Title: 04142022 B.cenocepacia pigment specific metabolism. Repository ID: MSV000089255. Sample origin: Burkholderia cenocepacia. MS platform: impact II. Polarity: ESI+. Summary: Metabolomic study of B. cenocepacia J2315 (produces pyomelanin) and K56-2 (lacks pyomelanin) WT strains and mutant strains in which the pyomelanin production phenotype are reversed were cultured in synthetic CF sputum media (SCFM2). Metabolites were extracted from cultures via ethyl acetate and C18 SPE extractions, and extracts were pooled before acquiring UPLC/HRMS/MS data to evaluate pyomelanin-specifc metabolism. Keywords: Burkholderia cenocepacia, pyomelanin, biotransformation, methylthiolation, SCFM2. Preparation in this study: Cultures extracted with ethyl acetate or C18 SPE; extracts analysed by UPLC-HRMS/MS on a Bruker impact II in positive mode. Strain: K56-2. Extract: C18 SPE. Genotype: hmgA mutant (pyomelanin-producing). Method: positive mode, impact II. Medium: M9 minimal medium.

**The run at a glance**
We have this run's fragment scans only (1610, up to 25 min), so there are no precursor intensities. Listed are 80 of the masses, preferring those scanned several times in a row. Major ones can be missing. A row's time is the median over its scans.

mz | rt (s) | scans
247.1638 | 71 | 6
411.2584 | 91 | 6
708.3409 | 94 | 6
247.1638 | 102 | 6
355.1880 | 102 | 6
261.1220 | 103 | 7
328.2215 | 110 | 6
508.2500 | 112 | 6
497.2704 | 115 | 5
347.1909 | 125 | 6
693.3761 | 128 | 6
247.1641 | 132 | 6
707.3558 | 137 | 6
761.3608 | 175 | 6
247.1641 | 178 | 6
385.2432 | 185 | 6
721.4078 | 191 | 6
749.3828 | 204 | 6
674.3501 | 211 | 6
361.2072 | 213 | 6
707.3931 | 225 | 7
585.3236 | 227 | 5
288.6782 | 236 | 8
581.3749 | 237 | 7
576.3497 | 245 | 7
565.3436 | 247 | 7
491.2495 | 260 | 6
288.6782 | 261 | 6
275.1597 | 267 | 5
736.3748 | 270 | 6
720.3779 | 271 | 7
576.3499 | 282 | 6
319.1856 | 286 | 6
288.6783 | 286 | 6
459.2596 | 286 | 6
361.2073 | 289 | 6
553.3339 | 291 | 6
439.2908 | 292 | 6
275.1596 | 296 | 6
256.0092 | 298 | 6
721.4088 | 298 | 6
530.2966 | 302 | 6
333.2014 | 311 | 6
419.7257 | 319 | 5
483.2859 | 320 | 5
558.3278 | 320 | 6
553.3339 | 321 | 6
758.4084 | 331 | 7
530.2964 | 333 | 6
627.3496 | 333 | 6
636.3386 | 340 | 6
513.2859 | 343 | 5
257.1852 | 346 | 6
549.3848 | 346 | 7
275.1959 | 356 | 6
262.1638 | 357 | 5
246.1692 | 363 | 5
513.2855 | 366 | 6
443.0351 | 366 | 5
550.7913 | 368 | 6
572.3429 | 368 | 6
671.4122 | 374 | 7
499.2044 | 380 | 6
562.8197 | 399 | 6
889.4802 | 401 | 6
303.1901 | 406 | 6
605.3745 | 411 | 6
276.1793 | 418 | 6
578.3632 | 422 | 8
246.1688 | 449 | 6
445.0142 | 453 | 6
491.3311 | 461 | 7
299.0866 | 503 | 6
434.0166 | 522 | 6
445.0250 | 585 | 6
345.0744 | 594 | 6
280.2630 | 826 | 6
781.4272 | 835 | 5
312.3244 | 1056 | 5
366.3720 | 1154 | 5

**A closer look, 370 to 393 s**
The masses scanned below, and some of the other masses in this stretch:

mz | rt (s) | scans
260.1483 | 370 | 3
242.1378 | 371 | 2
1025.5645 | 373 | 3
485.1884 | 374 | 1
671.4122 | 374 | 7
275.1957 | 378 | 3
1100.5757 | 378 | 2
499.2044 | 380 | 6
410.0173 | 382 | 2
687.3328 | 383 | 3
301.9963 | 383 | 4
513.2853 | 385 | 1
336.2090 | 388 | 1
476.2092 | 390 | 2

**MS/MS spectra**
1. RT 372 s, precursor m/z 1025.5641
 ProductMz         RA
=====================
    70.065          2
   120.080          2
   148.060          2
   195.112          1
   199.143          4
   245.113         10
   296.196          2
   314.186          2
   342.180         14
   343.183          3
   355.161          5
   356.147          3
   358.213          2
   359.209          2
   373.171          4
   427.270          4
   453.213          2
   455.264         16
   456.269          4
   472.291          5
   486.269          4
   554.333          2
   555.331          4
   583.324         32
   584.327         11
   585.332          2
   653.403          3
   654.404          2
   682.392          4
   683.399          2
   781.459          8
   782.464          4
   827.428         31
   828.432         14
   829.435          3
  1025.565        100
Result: Small ions: 120.080 C8H10N+, 70.065 C4H8N+.

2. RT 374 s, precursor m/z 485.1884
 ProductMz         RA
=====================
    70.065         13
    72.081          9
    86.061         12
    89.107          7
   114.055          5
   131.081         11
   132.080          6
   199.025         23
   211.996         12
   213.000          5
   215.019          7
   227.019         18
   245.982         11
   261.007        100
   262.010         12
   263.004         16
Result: Small ions: 132.080 C9H10N+, 131.081 C5H11N2O2+, 114.055 C5H8NO2+, 89.107 C4H13N2+, 86.061 C4H8NO+, 72.081 C4H10N+, 70.065 C4H8N+.

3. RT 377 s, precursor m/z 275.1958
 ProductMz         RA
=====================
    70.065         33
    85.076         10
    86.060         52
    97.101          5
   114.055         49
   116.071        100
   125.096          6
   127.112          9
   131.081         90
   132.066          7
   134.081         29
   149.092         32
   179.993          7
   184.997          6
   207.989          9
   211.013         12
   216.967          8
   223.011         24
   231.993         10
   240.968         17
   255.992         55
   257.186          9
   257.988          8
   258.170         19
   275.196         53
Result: Ion C13H27N2O4+, likely [M+H]+ of C13H26N2O4; structure open. Estimated probability 0.99. Likely class: Carboxylic acids and derivatives.
Peaks: 70.065 = C4H8N+ | 85.076 = C4H9N2+ loss of C9H18O4 | 86.060 = C4H8NO+ loss of C9H19NO3 | 97.101 = C7H13+ loss of C6H14N2O4 | 114.055 = C5H8NO2+ loss of C8H19NO2 | 116.071 = C5H10NO2+ loss of C8H17NO2 | 125.096 = C8H13O+ loss of C5H14N2O3 | 127.112 = C8H15O+ loss of C5H12N2O3 | 131.081 = C5H11N2O2+ loss of C8H16O2 | 132.066 = C5H10NO3+ loss of C8H17NO | 134.081 = C5H12NO3+ loss of C8H15NO | 149.092 = C5H13N2O3+ loss of C8H14O | 257.186 = C13H25N2O3+ loss of H2O | 258.170 = C13H24NO4+ loss of NH3 | 275.196 = C13H27N2O4+ (precursor)

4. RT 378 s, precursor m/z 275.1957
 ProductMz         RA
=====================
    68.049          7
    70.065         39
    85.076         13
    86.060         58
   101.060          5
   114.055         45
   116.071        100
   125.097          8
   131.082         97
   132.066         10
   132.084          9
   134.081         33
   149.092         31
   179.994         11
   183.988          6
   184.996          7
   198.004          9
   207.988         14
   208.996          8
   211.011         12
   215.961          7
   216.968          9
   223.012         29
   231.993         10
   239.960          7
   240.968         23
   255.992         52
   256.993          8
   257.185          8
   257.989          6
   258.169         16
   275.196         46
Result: Ion C13H27N2O4+, likely [M+H]+ of C13H26N2O4; structure open. Estimated probability 0.99. Likely class: Carboxylic acids and derivatives.
Peaks: 68.049 = C4H6N+ | 70.065 = C4H8N+ | 85.076 = C4H9N2+ loss of C9H18O4 | 86.060 = C4H8NO+ loss of C9H19NO3 | 101.060 = C5H9O2+ loss of C8H18N2O2 | 114.055 = C5H8NO2+ loss of C8H19NO2 | 116.071 = C5H10NO2+ loss of C8H17NO2 | 131.082 = C5H11N2O2+ loss of C8H16O2 | 132.066 = C5H10NO3+ loss of C8H17NO | 134.081 = C5H12NO3+ loss of C8H15NO | 149.092 = C5H13N2O3+ loss of C8H14O | 257.185 = C13H25N2O3+ loss of H2O | 258.169 = C13H24NO4+ loss of NH3 | 275.196 = C13H27N2O4+ (precursor)

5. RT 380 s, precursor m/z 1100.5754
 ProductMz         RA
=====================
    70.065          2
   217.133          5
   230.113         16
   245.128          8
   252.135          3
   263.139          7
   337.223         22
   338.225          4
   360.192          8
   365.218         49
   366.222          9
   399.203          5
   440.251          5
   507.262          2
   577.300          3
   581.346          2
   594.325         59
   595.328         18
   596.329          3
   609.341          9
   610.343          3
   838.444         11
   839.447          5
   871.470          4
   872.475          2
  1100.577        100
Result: The ion is C55H78N11O13+. Estimated probability 0.98. Likely class: Carboxylic acids and derivatives.
Peaks: 217.133 = C13H17N2O+ | 230.113 = C9H16N3O4+ | 245.128 = C14H17N2O2+ | 252.135 = C12H18N3O3+ | 263.139 = C14H19N2O3+ | 1100.577 = C55H78N11O13+ (precursor)

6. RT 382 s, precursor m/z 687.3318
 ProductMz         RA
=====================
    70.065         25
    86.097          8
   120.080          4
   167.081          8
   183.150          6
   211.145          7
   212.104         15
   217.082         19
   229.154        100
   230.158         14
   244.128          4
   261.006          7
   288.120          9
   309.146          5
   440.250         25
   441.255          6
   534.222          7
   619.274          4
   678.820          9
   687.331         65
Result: Small ions: 86.097 C5H12N+, 70.065 C4H8N+. Often a marker: 70.065 (proline immonium); isomers are possible.

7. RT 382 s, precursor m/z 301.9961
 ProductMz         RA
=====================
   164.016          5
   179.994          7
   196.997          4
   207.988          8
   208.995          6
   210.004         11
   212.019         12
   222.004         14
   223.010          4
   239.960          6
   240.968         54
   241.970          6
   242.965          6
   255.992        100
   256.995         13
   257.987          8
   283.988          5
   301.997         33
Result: Reads as metal adduct ion. Estimated probability 0.57.

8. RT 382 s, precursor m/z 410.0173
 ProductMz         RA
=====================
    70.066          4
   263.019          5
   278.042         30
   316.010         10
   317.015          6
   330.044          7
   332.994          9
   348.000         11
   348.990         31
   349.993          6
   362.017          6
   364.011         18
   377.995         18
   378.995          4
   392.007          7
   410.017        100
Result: Neutral losses: H2O to 392.007, CH2O2 to 364.011. Small ions: 70.066 C4H8N+.

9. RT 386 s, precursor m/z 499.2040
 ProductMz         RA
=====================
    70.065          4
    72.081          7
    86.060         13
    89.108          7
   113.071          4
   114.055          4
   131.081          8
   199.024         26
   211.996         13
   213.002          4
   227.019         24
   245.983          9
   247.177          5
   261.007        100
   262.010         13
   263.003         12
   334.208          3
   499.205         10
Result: Small ions: 131.081 C5H11N2O2+, 89.108 C4H13N2+, 86.060 C4H8NO+, 72.081 C4H10N+.

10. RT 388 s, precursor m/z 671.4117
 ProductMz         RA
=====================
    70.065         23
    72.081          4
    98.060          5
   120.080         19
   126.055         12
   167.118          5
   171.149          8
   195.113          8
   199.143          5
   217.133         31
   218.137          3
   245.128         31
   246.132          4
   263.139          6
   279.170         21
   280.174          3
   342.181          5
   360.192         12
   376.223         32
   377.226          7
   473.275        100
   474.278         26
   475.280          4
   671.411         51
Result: [M+H]+ of C35H54N6O7; a weak lead is CC(C)CC(NC(=O)C(Cc1ccccc1)NC(=O)C1CCCN1C(=O)C1CCCN1C(=O)C(NC(=O)C(N)C(C)C)C(C)C)C(=O)O or something close to it. Estimated probability 0.58. Likely class: Polypeptides.
Peaks: 70.065 = C4H8N+ | 98.060 = C5H8NO+ | 120.080 = C8H10N+ | 126.055 = C6H8NO2+ | 167.118 = C9H15N2O+ | 171.149 = C9H19N2O+ | 195.113 = C10H15N2O2+ | 199.143 = C10H19N2O2+ | 217.133 = C13H17N2O+ | 245.128 = C14H17N2O2+ | 263.139 = C14H19N2O3+ | 279.170 = C15H23N2O3+ | 342.181 = C19H24N3O3+ | 360.192 = C19H26N3O4+ | 376.223 = C20H30N3O4+ | 473.275 = C25H37N4O5+ loss of C10H18N2O2 | 671.411 = C35H55N6O7+ (precursor)

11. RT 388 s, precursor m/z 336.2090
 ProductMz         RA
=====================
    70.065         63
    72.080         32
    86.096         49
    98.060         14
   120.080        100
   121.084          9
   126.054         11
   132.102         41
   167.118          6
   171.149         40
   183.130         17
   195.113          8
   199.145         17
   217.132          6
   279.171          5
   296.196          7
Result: Formula candidates: C18H30N3OS+ 0.16; C19H31NO2P+ 0.11. Small ions: 171.149 C9H19N2O+, 132.102 C6H14NO2+, 120.080 C8H10N+, 86.096 C5H12N+, 72.080 C4H10N+, 70.065 C4H8N+. Often a marker: 120.080 (phenylalanine immonium), 86.096 (leucine or isoleucine immonium), 70.065 (proline immonium); isomers are possible.

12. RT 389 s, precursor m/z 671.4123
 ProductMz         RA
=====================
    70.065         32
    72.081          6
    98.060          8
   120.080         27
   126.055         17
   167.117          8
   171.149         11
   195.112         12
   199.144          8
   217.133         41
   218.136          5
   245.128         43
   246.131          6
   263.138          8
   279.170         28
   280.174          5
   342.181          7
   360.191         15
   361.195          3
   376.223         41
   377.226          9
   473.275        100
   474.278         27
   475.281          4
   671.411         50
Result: [M+H]+ of C35H54N6O7; a weak lead is CC(C)CC(NC(=O)C(Cc1ccccc1)NC(=O)C1CCCN1C(=O)C1CCCN1C(=O)C(NC(=O)C(N)C(C)C)C(C)C)C(=O)O or something close to it. Estimated probability 0.57. Likely class: Polypeptides.
Peaks: 70.065 = C4H8N+ | 72.081 = C4H10N+ | 98.060 = C5H8NO+ | 120.080 = C8H10N+ | 126.055 = C6H8NO2+ | 167.117 = C9H15N2O+ | 171.149 = C9H19N2O+ | 195.112 = C10H15N2O2+ | 199.144 = C10H19N2O2+ | 217.133 = C13H17N2O+ | 245.128 = C14H17N2O2+ | 263.138 = C14H19N2O3+ | 279.170 = C15H23N2O3+ | 342.181 = C19H24N3O3+ | 360.191 = C19H26N3O4+ | 376.223 = C20H30N3O4+ | 473.275 = C25H37N4O5+ loss of C10H18N2O2 | 671.411 = C35H55N6O7+ (precursor)

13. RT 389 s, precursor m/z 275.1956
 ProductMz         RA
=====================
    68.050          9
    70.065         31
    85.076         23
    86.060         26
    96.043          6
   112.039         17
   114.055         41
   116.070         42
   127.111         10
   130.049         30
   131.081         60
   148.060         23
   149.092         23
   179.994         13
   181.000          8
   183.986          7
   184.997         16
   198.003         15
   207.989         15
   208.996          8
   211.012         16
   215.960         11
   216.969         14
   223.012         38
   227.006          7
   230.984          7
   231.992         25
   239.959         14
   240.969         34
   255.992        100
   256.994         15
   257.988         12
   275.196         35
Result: Ion C13H27N2O4+, likely [M+H]+ of C13H26N2O4; structure open.

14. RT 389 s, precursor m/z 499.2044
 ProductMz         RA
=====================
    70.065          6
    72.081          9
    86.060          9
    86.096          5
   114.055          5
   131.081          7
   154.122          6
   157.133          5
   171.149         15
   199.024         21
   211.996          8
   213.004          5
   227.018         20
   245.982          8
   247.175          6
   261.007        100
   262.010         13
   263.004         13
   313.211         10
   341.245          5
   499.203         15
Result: Small ions: 171.149 C9H19N2O+, 131.081 C5H11N2O2+, 114.055 C5H8NO2+, 86.096 C5H12N+, 86.060 C4H8NO+, 72.081 C4H10N+, 70.065 C4H8N+.

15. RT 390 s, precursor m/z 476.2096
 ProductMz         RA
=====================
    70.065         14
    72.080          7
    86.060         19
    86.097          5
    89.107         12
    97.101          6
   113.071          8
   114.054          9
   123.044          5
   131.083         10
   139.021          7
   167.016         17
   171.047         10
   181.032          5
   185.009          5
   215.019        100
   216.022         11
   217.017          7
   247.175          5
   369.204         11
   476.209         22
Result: Ion formula probably C20H31N5NaO7+. The call may need more than this one scan. Estimated probability 0.61.
Peaks: 70.065 = C4H8N+ | 72.080 = C4H10N+ | 86.060 = C4H8NO+ | 89.107 = C4H13N2+ | 97.101 = C7H13+ | 113.071 = C5H9N2O+ | 114.054 = C5H8NO2+ | 123.044 = C7H7O2+ | 185.009 = C7H5O6+ | 476.209 = C20H31N5NaO7+ (precursor)

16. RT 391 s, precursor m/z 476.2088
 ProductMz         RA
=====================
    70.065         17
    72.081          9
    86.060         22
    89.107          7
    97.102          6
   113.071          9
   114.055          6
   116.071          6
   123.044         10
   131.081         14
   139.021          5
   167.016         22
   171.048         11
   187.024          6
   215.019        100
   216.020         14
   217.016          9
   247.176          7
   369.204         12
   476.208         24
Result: Small ions: 131.081 C5H11N2O2+, 123.044 C7H7O2+, 116.071 C5H10NO2+, 114.055 C5H8NO2+, 113.071 C5H9N2O+, 89.107 C4H13N2+, 86.060 C4H8NO+, 72.081 C4H10N+, 70.065 C4H8N+. Often a marker: 70.065 (proline immonium); isomers are possible.

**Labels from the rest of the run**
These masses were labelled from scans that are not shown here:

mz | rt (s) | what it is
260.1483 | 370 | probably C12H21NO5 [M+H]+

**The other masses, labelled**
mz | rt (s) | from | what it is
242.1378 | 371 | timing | probably [M+H-H2O]+ of the molecule that gives 260.1483 (C12H21NO5)
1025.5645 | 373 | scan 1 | unlabelled
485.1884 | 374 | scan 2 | unlabelled
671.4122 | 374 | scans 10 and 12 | tentatively CC(C)CC(NC(=O)C(Cc1ccccc1)NC(=O)C1CCCN1C(=O)C1CCCN1C(=O)C(NC(=O)C(N)C(C)C)C(C)C)C(=O)O or an isomer, C35H54N6O7 [M+H]+
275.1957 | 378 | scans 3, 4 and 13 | probably C13H26N2O4 [M+H]+
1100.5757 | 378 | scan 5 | C55H78N11O13+
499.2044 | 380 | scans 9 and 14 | unlabelled
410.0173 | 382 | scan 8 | unlabelled
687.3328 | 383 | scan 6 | unlabelled
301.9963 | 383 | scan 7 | probably a metal adduct ion
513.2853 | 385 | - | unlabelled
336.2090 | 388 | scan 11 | unlabelled
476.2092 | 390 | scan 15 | tentatively C20H31N5NaO7+

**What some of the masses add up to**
- At 370 s, 2 masses probably come from one molecule, C12H21NO5: 260.1483 [M+H]+ and 242.1378 [M+H-H2O]+.